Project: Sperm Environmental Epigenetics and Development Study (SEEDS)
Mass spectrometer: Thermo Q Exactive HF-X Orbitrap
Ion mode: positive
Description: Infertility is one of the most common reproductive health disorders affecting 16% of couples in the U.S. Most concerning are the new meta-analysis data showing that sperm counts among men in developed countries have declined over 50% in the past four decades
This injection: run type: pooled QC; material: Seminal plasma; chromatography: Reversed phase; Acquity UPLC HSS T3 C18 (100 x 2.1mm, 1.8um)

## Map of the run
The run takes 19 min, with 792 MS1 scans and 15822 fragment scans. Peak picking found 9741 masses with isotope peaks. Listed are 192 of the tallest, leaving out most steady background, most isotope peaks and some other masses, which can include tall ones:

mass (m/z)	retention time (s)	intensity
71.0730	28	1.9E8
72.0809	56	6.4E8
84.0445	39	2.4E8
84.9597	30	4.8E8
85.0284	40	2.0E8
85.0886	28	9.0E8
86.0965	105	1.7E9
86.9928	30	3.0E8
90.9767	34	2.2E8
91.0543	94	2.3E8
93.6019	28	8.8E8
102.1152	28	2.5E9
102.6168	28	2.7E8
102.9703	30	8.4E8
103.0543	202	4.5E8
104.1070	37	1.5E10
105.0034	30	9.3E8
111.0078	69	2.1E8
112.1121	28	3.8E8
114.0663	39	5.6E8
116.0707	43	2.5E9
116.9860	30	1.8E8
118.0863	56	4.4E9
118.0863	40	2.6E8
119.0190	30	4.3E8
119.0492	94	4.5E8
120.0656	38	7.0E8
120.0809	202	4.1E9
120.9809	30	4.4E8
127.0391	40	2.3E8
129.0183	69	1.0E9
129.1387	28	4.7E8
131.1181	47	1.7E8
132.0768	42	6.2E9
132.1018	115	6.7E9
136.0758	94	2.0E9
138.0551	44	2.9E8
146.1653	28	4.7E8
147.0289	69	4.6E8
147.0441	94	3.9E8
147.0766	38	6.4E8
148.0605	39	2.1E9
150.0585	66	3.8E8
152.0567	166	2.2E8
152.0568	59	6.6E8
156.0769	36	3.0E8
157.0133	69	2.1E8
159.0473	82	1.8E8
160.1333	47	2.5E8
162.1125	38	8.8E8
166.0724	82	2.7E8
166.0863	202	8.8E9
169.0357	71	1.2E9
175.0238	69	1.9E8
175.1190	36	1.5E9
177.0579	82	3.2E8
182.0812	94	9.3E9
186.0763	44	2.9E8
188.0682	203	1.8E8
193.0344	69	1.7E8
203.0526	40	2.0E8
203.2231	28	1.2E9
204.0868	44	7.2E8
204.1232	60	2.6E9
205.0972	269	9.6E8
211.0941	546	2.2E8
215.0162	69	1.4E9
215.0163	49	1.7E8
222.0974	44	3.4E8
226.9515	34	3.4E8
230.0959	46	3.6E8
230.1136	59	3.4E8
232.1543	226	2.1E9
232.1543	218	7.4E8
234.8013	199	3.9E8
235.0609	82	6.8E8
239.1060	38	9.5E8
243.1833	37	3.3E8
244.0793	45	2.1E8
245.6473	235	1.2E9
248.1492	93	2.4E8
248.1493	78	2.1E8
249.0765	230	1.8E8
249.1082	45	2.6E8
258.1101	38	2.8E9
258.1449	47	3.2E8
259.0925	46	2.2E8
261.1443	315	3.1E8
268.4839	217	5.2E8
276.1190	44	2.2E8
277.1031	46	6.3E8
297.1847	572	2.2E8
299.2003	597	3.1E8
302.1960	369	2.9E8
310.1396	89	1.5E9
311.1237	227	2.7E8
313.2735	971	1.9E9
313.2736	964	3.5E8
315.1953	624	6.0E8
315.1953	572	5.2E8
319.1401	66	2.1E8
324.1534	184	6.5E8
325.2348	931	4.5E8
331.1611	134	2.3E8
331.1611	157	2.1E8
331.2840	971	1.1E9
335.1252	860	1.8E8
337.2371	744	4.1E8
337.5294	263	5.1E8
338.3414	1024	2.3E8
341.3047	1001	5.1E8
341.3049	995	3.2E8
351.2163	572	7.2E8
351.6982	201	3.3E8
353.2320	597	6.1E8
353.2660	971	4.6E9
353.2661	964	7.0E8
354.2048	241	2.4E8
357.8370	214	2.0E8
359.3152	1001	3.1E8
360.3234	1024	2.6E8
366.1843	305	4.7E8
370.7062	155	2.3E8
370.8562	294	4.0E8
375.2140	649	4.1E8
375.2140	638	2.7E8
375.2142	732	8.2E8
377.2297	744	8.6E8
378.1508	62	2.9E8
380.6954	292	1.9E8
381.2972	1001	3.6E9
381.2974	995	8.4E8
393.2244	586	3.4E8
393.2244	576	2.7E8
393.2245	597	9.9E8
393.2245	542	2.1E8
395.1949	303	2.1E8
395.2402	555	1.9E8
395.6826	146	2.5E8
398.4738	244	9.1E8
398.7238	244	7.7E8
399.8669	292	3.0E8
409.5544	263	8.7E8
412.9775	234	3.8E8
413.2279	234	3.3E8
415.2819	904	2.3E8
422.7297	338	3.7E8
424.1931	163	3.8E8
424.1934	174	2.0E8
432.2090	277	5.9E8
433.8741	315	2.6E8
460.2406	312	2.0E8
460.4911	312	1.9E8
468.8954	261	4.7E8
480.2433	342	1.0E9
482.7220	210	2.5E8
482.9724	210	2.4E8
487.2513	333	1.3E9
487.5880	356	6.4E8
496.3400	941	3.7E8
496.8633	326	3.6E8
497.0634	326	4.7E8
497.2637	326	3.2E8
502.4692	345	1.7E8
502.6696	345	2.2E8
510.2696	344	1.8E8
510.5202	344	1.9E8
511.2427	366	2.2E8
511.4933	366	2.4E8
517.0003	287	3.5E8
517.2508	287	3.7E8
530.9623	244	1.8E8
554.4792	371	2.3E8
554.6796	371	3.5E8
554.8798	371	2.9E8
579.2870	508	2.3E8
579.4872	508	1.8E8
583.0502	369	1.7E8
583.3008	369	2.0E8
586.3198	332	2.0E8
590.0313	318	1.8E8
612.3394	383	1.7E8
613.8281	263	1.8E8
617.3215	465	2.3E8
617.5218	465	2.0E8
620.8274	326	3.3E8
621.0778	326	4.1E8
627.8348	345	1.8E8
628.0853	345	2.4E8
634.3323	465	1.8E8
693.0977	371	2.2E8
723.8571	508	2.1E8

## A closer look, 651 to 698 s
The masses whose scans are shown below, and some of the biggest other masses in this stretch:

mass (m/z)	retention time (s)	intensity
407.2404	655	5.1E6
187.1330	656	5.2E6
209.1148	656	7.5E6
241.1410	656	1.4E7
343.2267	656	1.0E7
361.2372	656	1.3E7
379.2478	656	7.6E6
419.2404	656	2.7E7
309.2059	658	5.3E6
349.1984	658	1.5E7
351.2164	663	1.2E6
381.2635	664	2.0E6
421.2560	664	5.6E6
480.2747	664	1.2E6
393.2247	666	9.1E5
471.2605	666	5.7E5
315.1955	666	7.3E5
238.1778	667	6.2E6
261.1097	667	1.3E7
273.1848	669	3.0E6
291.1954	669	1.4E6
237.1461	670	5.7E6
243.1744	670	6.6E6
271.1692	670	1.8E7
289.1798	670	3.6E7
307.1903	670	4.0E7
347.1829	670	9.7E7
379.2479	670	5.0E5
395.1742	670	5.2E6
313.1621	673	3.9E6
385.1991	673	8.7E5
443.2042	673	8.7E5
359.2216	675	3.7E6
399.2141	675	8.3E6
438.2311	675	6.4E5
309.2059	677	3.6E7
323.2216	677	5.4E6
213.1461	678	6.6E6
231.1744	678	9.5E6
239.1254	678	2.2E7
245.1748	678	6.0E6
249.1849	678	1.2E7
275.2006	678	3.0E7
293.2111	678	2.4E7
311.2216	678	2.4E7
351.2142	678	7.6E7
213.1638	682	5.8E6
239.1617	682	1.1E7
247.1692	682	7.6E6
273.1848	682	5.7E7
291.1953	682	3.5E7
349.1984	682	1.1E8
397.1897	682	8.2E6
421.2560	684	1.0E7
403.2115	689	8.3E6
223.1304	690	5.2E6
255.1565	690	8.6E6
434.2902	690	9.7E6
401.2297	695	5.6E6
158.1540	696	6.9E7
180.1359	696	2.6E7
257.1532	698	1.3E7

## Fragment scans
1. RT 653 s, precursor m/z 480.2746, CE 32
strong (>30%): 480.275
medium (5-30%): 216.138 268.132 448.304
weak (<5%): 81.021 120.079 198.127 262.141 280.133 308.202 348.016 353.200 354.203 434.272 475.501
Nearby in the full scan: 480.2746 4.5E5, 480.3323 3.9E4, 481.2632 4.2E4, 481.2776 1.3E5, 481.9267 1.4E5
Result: Composition C29H38NO5+; not identified further. This ion alone may not settle the call.

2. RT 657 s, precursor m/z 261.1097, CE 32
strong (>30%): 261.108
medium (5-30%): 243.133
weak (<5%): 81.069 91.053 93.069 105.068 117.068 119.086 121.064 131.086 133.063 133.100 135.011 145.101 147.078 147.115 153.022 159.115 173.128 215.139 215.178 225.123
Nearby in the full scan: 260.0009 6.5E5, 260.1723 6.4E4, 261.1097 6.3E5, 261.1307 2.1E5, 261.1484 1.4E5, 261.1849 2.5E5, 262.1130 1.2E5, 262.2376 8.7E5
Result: Fragments with one fitting formula: 145.101 C11H13+, 131.086 C10H11+, 119.086 C9H11+.

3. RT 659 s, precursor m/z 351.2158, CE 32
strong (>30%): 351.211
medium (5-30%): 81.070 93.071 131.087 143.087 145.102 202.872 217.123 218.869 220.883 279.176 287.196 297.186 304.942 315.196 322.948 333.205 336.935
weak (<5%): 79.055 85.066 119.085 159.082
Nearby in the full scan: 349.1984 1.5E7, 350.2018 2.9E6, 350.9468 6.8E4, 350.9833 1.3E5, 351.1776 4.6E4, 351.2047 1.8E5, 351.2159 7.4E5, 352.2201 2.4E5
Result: Neutral losses: H2O to 333.205, 2 H2O to 315.196. Fragments with one fitting formula: 145.102 C11H13+, 93.071 C7H9+, 81.070 C6H9+, 79.055 C6H7+.

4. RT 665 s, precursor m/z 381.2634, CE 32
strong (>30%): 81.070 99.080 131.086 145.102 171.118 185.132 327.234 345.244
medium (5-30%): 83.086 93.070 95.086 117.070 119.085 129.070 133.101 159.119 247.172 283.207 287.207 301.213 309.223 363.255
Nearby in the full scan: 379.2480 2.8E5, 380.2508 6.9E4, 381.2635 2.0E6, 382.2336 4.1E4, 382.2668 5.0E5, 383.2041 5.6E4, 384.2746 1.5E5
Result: Composition C22H37O5+; not identified further.
Annotated peaks:
m/z 345.244 C22H33O3+
m/z 185.132 C14H17+
m/z 145.102 C11H13+
m/z 133.101 C10H13+
m/z 131.086 C10H11+
m/z 129.070 C10H9+
m/z 119.085 C9H11+
m/z 117.070 C9H9+
m/z 99.080 C6H11O+
m/z 95.086 C7H11+
m/z 93.070 C7H9+
m/z 83.086 C6H11+
m/z 81.070 C6H9+

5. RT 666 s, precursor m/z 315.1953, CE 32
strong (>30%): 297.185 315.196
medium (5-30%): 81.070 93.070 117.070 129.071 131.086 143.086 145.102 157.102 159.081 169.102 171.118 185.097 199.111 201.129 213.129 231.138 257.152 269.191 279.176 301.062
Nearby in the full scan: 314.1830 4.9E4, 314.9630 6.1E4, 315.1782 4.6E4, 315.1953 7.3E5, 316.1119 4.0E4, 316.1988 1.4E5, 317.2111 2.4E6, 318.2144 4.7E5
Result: Composition C20H27O3+; not identified further.
Chance of each structure for C20H28O4 [M+H-H2O]+:
PGB3 (LMFA03010141), CCC=CCC(O)C=CC1=C(CC=CCCCC(=O)O)C(=O)CC1, p=15%
not listed, p=85%
Annotated peaks:
m/z 315.196 precursor
m/z 297.185 C20H25O2+
m/z 269.191 C19H25O+
m/z 231.138 C15H19O2+
m/z 199.111 C14H15O+
m/z 185.097 C13H13O+
m/z 159.081 C11H11O+
m/z 157.102 C12H13+
m/z 145.102 C11H13+
m/z 143.086 C11H11+
m/z 131.086 C10H11+
m/z 117.070 C9H9+
m/z 93.070 C7H9+
m/z 81.070 C6H9+

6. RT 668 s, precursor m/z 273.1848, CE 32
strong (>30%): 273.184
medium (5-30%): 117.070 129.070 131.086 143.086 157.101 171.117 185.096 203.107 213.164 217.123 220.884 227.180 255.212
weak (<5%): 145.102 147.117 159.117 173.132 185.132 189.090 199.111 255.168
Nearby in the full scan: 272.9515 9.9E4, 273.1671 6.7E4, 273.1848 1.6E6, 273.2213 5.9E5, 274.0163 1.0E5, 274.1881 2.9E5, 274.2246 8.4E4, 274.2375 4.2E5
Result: Composition C18H25O2+; not identified further.
Annotated peaks:
m/z 273.184 precursor
m/z 227.180 C17H23+
m/z 217.123 C14H17O2+
m/z 213.164 C16H21+
m/z 203.107 C13H15O2+
m/z 199.111 C14H15O+
m/z 185.132 C14H17+
m/z 185.096 C13H13O+
m/z 173.132 C13H17+
m/z 171.117 C13H15+
m/z 159.117 C12H15+
m/z 157.101 C12H13+
m/z 147.117 C11H15+
m/z 145.102 C11H13+
m/z 143.086 C11H11+
m/z 131.086 C10H11+
m/z 129.070 C10H9+
m/z 117.070 C9H9+

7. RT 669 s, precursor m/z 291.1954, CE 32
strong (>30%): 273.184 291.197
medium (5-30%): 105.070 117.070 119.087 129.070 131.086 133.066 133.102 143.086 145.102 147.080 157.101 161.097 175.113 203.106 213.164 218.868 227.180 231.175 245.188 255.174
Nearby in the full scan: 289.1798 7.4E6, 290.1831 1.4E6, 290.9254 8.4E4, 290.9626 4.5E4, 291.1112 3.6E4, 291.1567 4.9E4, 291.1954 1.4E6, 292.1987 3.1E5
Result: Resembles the [M+H]+ spectrum of parthenolide (C=C1C(=O)OC2C1CCC(C)=CCCC1(C)OC21, m/z 249.1485); the precursor differs by +C3H6. Ion C18H27O3+, neutral C18H26O3. The formula is firmer than the structure.
Annotated peaks:
m/z 291.197 precursor
m/z 273.184 C18H25O2+
m/z 255.174 C18H23O+
m/z 231.175 C16H23O+
m/z 227.180 C17H23+
m/z 213.164 C16H21+
m/z 203.106 C13H15O2+
m/z 161.097 C11H13O+
m/z 157.101 C12H13+
m/z 147.080 C10H11O+
m/z 145.102 C11H13+
m/z 143.086 C11H11+
m/z 133.102 C10H13+
m/z 131.086 C10H11+
m/z 129.070 C10H9+
m/z 119.087 C9H11+
m/z 117.070 C9H9+
m/z 105.070 C8H9+

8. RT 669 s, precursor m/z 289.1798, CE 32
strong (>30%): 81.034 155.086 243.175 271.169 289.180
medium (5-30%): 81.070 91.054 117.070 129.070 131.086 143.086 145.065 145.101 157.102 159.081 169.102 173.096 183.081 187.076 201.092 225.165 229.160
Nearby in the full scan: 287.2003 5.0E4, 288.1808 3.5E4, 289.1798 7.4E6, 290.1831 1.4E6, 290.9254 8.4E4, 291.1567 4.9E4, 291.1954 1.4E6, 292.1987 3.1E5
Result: Composition C18H25O3+; not identified further.
Annotated peaks:
m/z 289.180 precursor
m/z 271.169 C18H23O2+
m/z 243.175 C17H23O+
m/z 229.160 C16H21O+
m/z 225.165 C17H21+
m/z 201.092 C13H13O2+
m/z 187.076 C12H11O2+
m/z 173.096 C12H13O+
m/z 169.102 C13H13+
m/z 159.081 C11H11O+
m/z 157.102 C12H13+
m/z 155.086 C12H11+
m/z 145.101 C11H13+
m/z 145.065 C10H9O+
m/z 143.086 C11H11+
m/z 131.086 C10H11+
m/z 129.070 C10H9+
m/z 117.070 C9H9+
m/z 91.054 C7H7+
m/z 81.070 C6H9+
m/z 81.034 C5H5O+

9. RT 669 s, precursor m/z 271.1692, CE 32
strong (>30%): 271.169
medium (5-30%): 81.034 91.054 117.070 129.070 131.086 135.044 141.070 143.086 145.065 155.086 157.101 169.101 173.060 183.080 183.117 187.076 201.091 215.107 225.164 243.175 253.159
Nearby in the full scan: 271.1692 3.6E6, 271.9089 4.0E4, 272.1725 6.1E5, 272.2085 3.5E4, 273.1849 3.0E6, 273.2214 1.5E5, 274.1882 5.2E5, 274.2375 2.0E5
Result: Appears at about the same time as scan 8, whose fragments include this mass, so it may be a piece formed before the scan. Without that clue: Composition C18H23O2+; not identified further.
Annotated peaks:
m/z 271.169 precursor
m/z 253.159 C18H21O+
m/z 243.175 C17H23O+
m/z 225.164 C17H21+
m/z 215.107 C14H15O2+
m/z 201.091 C13H13O2+
m/z 187.076 C12H11O2+
m/z 183.117 C14H15+
m/z 183.080 C13H11O+
m/z 173.060 C11H9O2+
m/z 169.101 C13H13+
m/z 157.101 C12H13+
m/z 155.086 C12H11+
m/z 145.065 C10H9O+
m/z 143.086 C11H11+
m/z 141.070 C11H9+
m/z 135.044 C8H7O2+
m/z 131.086 C10H11+
m/z 129.070 C10H9+
m/z 117.070 C9H9+
m/z 91.054 C7H7+
m/z 81.034 C5H5O+

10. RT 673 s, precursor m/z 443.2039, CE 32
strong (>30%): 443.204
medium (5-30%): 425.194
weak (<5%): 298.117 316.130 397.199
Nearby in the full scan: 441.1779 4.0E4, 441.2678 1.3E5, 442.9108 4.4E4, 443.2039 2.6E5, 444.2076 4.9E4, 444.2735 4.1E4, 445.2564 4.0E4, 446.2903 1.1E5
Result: Best ion formula, uncertain: C23H32NaO7+.
Chance of each structure for C23H32O7 [M+Na]+:
O=C(O)C1(CCCCCc2cc(O)c(CCCCC3(C(=O)O)CC3)c(O)c2O)CC1, p=10%
O=C(O)C1(CCCCCc2c(O)cc(CCCCC3(C(=O)O)CC3)c(O)c2O)CC1, p=10%
O=C(O)C1(CCCCCc2c(O)c(O)cc(CCCCC3(C(=O)O)CC3)c2O)CC1, p=9%
O=C(O)C1(CCCCCc2c(O)c(O)cc(O)c2CCCCC2(C(=O)O)CC2)CC1, p=9%
O=C(O)C1(CCCCCc2c(CCCCC3(C(=O)O)CC3)cc(O)c(O)c2O)CC1, p=8%
not listed, p=54%
Annotated peaks:
m/z 443.204 precursor
m/z 425.194 C23H30NaO6+
m/z 397.199 C22H30NaO5+
m/z 316.130 C18H20O5+•

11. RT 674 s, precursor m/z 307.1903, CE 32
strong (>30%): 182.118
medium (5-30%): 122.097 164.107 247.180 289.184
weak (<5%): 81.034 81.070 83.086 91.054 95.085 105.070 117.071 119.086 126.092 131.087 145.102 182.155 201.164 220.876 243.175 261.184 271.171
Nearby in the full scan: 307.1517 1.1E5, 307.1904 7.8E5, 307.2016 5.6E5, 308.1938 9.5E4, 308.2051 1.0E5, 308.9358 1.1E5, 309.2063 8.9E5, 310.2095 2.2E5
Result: Composition C18H27O4+; not identified further. A better scan would help confirm this. Much of the strong signal is not assigned to this ion.

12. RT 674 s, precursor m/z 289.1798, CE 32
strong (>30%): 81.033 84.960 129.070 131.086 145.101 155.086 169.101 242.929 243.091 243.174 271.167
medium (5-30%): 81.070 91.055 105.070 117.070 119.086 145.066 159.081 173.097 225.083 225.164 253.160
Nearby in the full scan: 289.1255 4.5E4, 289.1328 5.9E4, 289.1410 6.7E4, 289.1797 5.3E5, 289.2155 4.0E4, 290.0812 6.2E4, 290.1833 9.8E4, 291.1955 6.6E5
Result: Comes out with scan 11, and the two masses fit one molecule, C18H26O4, as [M+H]+ there and [M+H-H2O]+ here. Without that clue: Neutral losses: CH2O2 to 243.174, CH2O2 + H2O to 225.164. Fragments with one fitting formula: 169.101 C13H13+, 155.086 C12H11+, 145.101 C11H13+, 131.086 C10H11+, 129.070 C10H9+, 119.086 C9H11+, 117.070 C9H9+, 105.070 C8H9+, 91.055 C7H7+, 81.070 C6H9+, 81.033 C5H5O+. Often a marker: 91.055 (benzyl or tropylium); isomers are possible.

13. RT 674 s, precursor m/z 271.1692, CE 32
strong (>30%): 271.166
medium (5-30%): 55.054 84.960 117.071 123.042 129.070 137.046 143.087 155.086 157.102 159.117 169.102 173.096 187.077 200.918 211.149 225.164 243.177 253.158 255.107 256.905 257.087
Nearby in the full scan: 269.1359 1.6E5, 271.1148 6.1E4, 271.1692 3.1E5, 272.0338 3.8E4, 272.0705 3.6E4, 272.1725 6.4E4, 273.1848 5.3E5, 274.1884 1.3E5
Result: Elutes with scan 8, which has this ion among its fragments, so it may be a piece formed before the scan. Going by this scan only: Neutral losses: H2O to 253.158, CH2O2 to 225.164, C2H4O2 to 211.149. Fragments with one fitting formula: 169.102 C13H13+, 159.117 C12H15+, 157.102 C12H13+, 155.086 C12H11+, 129.070 C10H9+, 117.071 C9H9+, 55.054 C4H7+.

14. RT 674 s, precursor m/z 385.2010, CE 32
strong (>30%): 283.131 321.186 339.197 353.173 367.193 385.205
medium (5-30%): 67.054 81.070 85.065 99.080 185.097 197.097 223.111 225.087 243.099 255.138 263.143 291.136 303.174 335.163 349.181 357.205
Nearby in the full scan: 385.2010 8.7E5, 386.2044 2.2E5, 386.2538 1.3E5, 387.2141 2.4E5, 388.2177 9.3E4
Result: Neutral losses: 2 H2O to 349.181, CH2O2 to 339.197, CH2O2 + H2O to 321.186. Fragments with one fitting formula: 99.080 C6H11O+, 85.065 C5H9O+, 81.070 C6H9+, 67.054 C5H7+.

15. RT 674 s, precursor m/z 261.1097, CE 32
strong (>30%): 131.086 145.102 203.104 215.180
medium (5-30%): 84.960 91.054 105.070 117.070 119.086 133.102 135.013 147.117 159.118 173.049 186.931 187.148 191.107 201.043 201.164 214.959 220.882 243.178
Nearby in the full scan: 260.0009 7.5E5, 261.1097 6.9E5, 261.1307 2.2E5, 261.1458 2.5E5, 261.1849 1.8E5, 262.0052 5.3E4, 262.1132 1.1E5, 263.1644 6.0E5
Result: Best ion formula, uncertain: C13H18NaO4+. The call may need more than this one scan.
Annotated peaks:
m/z 203.104 C11H16NaO2+
m/z 191.107 C12H15O2+
m/z 159.118 C12H15+
m/z 147.117 C11H15+
m/z 145.102 C11H13+
m/z 133.102 C10H13+
m/z 131.086 C10H11+
m/z 119.086 C9H11+
m/z 117.070 C9H9+
m/z 105.070 C8H9+
m/z 91.054 C7H7+

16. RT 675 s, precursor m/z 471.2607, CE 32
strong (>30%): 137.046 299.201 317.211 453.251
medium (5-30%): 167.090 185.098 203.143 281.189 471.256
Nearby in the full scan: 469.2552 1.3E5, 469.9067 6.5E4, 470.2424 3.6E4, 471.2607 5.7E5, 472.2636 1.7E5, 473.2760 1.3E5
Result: Best ion formula, uncertain: C25H35N4O5+. A better scan would help confirm this.
Annotated peaks:
m/z 471.256 precursor
m/z 453.251 C25H33N4O4+
m/z 317.211 C20H29O3+
m/z 299.201 C20H27O2+
m/z 281.189 C20H25O+
m/z 203.143 C14H19O+
m/z 137.046 C5H5N4O+

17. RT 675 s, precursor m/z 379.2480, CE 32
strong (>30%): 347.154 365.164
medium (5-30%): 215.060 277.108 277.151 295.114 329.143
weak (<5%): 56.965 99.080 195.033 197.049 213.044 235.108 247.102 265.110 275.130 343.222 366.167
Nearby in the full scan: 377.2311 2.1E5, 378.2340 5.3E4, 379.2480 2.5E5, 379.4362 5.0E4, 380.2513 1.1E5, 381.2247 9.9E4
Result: Composition C22H35O5+; not identified further. A better scan would help confirm this. Much of the strong signal is not assigned to this ion.

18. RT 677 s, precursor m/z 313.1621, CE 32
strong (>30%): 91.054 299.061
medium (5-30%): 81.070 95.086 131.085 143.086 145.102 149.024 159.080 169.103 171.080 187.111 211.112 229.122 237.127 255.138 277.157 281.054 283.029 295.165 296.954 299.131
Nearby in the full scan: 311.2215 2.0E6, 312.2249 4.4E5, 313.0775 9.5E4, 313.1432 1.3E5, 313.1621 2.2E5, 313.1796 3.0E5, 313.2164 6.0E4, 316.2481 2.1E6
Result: Fragments with one fitting formula: 145.102 C11H13+, 143.086 C11H11+, 95.086 C7H11+, 91.054 C7H7+, 81.070 C6H9+. Often a marker: 91.054 (benzyl or tropylium); isomers are possible. The spectrum may be mixed.

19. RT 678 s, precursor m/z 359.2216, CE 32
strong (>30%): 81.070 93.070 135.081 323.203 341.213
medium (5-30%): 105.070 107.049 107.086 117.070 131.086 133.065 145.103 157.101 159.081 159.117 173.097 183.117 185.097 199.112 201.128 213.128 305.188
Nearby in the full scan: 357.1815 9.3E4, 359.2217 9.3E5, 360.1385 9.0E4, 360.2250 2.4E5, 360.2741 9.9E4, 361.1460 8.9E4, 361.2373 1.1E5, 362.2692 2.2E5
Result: Fragments with one fitting formula: 159.117 C12H15+, 157.101 C12H13+, 135.081 C9H11O+, 131.086 C10H11+, 117.070 C9H9+, 107.086 C8H11+, 105.070 C8H9+, 93.070 C7H9+, 81.070 C6H9+.

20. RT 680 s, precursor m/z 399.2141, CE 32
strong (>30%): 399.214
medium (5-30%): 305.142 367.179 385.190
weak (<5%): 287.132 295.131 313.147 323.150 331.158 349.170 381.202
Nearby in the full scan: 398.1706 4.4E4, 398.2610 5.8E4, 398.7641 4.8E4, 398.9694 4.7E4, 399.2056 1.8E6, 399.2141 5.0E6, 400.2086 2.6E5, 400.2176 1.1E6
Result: Best ion formula, uncertain: C22H32NaO5+. A better scan would help confirm this.

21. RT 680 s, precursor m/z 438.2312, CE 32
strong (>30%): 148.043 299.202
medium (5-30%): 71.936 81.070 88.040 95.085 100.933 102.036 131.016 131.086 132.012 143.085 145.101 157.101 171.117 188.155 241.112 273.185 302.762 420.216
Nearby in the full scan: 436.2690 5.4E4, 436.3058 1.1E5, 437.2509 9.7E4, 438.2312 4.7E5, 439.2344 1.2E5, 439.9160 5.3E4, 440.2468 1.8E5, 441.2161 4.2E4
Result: Fragments with one fitting formula: 171.117 C13H15+, 157.101 C12H13+, 145.101 C11H13+, 95.085 C7H11+, 88.040 C3H6NO2+, 81.070 C6H9+.

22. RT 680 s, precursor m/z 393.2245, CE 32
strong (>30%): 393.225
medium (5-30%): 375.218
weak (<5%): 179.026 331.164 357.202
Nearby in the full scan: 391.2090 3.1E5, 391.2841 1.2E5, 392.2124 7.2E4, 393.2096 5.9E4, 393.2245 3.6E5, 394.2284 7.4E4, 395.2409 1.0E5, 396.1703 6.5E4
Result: Composition C20H34NaO6+; not identified further. A better scan would help confirm this.

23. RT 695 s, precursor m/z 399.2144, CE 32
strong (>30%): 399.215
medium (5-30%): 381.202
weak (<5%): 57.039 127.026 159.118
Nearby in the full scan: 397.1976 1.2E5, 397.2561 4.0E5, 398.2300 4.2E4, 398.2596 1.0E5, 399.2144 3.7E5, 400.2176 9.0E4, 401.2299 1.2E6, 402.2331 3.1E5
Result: Best ion formula, uncertain: C22H32NaO5+.

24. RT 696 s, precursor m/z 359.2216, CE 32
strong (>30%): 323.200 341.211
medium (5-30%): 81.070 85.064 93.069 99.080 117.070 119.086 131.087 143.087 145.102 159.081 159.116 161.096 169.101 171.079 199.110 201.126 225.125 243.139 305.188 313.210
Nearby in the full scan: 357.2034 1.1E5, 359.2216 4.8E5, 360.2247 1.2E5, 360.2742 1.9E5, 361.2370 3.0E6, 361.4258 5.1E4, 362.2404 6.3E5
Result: Neutral losses: H2O to 341.211. Fragments with one fitting formula: 169.101 C13H13+, 145.102 C11H13+, 119.086 C9H11+, 117.070 C9H9+, 99.080 C6H11O+, 81.070 C6H9+.

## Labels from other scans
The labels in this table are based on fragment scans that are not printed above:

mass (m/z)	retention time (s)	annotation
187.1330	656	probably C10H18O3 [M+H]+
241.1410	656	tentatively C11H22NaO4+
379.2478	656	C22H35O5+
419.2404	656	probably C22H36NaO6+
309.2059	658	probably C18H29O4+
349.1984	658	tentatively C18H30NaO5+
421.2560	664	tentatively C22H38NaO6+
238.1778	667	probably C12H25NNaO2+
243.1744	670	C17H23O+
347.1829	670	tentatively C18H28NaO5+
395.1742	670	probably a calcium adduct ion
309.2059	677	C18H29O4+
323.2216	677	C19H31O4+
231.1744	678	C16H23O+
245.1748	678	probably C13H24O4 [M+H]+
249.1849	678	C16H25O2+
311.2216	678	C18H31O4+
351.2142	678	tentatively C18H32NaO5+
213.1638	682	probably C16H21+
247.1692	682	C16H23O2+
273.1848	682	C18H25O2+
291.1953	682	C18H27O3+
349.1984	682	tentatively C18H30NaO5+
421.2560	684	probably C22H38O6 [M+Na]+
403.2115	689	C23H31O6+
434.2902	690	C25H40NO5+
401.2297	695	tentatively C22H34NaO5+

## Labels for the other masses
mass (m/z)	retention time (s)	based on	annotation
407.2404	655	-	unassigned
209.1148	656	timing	probably [M+Na]+ of the molecule that gives 187.1330 (C10H18O3)
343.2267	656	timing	probably [M+H-2H2O]+ of the molecule that gives 379.2478 (C22H34O5)
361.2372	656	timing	probably [M+H-H2O]+ of the molecule that gives 379.2478 (C22H34O5)
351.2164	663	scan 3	unassigned
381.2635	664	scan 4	C22H37O5+
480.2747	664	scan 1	probably C29H38NO5+
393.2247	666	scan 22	probably C20H34NaO6+
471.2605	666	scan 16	tentatively C25H35N4O5+
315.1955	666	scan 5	C20H27O3+
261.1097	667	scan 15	tentatively C13H18NaO4+
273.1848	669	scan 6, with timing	probably [M+H-H2O]+ of the molecule that gives 291.1954 (C18H26O3)
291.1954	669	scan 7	probably C18H26O3 [M+H]+
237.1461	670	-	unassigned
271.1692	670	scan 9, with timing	probably [M+H-2H2O]+ of the molecule that gives 307.1903 (C18H26O4)
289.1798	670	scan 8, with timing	probably [M+H-H2O]+ of the molecule that gives 307.1903 (C18H26O4)
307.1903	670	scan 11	probably C18H27O4+ (the spectrum may be mixed), which with 289.1798 and 271.1692 fits [M+H]+ of C18H26O4
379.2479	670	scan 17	probably C22H35O5+ (the spectrum may be mixed)
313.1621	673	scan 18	unassigned
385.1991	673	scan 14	unassigned
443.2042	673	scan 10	tentatively C23H32NaO7+
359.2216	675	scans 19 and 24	unassigned
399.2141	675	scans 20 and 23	tentatively C22H32NaO5+
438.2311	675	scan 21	unassigned
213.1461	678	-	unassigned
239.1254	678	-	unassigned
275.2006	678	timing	probably [M+H-2H2O]+ of the molecule that gives 311.2216 (C18H30O4)
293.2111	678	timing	probably [M+H-H2O]+ of the molecule that gives 311.2216 (C18H30O4)
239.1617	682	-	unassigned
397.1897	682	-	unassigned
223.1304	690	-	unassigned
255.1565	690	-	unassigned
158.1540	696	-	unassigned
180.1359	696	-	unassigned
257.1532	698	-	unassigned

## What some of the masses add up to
- At 656 s, 2 masses probably come from one molecule, C10H18O3: 187.1330 [M+H]+ and 209.1148 [M+Na]+.
- At 656 s, 3 masses probably come from one molecule, C22H34O5: 379.2478 [M+H]+, 361.2372 [M+H-H2O]+ and 343.2267 [M+H-2H2O]+.
- At 669 s, 2 masses probably come from one molecule, C18H26O3: 291.1954 [M+H]+ and 273.1848 [M+H-H2O]+.
- At 670 s, 3 masses probably come from one molecule, C18H26O4: 307.1903 [M+H]+, 289.1798 [M+H-H2O]+ and 271.1692 [M+H-2H2O]+.
- At 678 s, 3 masses probably come from one molecule, C18H30O4: 311.2216 [M+H]+, 293.2111 [M+H-H2O]+ and 275.2006 [M+H-2H2O]+.